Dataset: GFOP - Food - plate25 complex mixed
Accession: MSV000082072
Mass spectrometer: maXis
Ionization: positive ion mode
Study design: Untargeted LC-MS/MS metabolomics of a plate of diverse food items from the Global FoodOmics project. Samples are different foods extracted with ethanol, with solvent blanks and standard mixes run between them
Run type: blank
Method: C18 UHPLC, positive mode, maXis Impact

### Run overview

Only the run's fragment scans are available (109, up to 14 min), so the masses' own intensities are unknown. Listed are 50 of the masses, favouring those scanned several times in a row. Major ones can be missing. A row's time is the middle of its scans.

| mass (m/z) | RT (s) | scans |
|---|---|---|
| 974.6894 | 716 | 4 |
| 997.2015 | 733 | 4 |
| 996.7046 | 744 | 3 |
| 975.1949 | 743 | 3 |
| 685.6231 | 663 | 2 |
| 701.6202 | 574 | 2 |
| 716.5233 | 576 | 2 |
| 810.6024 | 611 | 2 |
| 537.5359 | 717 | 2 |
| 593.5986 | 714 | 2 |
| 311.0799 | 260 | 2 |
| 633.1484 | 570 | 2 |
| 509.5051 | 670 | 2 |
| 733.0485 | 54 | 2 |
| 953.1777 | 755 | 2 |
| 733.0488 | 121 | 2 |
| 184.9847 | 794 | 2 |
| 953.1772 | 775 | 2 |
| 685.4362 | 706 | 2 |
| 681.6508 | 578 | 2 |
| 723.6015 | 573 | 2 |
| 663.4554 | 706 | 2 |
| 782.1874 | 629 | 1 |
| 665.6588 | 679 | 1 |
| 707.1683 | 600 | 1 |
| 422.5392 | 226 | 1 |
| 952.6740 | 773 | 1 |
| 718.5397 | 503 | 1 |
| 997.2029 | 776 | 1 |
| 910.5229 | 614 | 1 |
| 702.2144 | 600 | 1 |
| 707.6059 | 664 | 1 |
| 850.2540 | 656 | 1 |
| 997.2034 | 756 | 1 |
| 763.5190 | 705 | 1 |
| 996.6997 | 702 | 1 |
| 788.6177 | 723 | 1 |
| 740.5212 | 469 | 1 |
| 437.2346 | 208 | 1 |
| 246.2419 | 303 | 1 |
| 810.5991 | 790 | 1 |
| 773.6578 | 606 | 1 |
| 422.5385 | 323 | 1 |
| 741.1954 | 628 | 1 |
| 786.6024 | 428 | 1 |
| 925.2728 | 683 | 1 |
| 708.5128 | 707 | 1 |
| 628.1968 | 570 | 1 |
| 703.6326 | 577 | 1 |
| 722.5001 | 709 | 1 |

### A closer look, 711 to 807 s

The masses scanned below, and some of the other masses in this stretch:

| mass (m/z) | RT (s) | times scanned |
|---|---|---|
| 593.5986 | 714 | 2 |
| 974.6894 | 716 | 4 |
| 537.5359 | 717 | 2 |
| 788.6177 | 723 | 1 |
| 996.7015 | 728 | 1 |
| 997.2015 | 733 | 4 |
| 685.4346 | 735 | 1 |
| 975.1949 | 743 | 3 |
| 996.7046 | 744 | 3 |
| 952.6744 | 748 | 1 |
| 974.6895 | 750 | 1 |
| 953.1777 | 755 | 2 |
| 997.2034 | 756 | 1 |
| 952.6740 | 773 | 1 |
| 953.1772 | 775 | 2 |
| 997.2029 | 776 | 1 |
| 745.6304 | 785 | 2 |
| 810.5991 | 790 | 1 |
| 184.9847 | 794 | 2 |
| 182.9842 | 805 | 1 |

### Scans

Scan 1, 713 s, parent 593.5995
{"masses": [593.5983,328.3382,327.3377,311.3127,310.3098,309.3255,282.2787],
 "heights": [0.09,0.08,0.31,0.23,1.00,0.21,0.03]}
Tentatively CCCCCCCCCCCCCCCCCC(=O)NCCNC(=O)CCCCCCCCCCCCCCCCC or a related isomer (C38H76N2O2, [M+H]+). Class: Fatty Acyls.

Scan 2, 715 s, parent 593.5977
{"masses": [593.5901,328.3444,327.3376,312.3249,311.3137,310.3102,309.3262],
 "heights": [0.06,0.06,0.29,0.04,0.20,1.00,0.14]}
Assigned ions: 327.3376 C20H43N2O+, 310.3102 C20H40NO+. Tentatively CCCCCCCCCCCCCCCCCC(=O)NCCNC(=O)CCCCCCCCCCCCCCCCC or a related isomer (C38H76N2O2, [M+H]+). Class: Fatty Acyls.

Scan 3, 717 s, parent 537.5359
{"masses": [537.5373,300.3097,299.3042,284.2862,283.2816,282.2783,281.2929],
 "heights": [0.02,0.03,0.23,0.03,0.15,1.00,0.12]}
Tentatively N-[2-(hexadecanoylamino)ethyl]hexadecanamide, CCCCCCCCCCCCCCCC(=O)NCCNC(=O)CCCCCCCCCCCCCCC or a related isomer (C34H68N2O2, [M+H]+). Class: Fatty Acyls.

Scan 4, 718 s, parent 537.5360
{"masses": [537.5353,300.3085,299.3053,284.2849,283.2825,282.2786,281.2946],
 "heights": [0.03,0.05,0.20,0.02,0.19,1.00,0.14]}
Tentatively N-[2-(hexadecanoylamino)ethyl]hexadecanamide, CCCCCCCCCCCCCCCC(=O)NCCNC(=O)CCCCCCCCCCCCCCC or a related isomer (C34H68N2O2, [M+H]+). Class: Fatty Acyls.

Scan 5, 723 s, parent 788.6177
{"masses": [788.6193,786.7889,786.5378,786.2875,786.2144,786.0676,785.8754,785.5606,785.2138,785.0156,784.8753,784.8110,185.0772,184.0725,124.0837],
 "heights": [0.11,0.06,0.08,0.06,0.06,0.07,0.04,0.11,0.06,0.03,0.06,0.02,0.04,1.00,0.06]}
Fragments are those of a phosphatidylcholine. Mass fits PC 36:1, C44H86NO8P, as [M+H]+. Sum composition; the individual chains are not resolved.

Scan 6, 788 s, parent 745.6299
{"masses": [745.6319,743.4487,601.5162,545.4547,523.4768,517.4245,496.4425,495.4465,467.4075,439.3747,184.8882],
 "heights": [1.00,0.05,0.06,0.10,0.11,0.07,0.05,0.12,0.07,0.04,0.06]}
Best ion formula, uncertain: C45H86NaO6+.

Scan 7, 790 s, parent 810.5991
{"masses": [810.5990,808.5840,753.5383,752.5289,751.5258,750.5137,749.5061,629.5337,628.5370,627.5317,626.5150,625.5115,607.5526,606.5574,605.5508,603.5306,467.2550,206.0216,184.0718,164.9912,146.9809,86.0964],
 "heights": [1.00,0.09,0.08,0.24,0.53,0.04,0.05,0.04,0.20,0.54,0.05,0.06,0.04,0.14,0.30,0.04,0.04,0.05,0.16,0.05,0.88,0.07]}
Composition C44H86NNaO8P+; not identified further. Class: Glycerophospholipids.

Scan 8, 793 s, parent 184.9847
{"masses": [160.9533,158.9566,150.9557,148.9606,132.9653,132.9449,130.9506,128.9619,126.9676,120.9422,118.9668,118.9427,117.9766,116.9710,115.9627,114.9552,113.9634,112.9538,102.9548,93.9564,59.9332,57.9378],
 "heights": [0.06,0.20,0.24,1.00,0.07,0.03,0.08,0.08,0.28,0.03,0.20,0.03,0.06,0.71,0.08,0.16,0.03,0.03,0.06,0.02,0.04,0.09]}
Likely inorganic or metal-containing ion.

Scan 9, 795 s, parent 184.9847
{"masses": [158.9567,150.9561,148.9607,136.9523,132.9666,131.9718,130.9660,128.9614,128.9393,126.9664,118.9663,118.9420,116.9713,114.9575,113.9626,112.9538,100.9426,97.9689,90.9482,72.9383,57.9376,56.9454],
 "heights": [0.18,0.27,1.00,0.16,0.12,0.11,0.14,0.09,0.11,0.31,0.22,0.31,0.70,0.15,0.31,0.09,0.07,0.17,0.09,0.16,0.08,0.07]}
Likely inorganic or metal-containing ion.

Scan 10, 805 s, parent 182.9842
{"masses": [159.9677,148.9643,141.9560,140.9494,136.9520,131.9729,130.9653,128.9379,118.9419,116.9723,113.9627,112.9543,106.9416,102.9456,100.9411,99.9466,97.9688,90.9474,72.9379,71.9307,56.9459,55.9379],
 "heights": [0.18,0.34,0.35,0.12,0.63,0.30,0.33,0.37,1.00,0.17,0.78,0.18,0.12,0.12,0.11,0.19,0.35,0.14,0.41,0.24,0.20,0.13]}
Likely inorganic or metal-containing ion.

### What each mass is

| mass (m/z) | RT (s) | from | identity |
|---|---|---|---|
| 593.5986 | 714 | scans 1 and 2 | tentatively CCCCCCCCCCCCCCCCCC(=O)NCCNC(=O)CCCCCCCCCCCCCCCCC or an isomer, C38H76N2O2 [M+H]+, usually a lab contaminant |
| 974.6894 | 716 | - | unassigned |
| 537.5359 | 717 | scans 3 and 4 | tentatively N-[2-(hexadecanoylamino)ethyl]hexadecanamide or an isomer, C34H68N2O2 [M+H]+, usually a lab contaminant |
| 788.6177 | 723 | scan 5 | PC 36:1, C44H86NO8P [M+H]+ |
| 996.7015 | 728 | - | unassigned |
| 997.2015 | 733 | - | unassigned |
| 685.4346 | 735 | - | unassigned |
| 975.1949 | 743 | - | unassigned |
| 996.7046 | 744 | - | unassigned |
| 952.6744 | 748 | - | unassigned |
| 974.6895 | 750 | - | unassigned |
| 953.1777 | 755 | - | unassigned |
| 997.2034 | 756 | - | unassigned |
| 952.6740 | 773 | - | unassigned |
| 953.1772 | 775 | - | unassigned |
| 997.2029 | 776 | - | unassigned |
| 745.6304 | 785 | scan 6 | tentatively C45H86NaO6+ |
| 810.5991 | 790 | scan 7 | C44H86NNaO8P+ |
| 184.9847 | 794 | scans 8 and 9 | probably an inorganic or metal-containing ion |
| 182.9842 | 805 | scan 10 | probably an inorganic or metal-containing ion |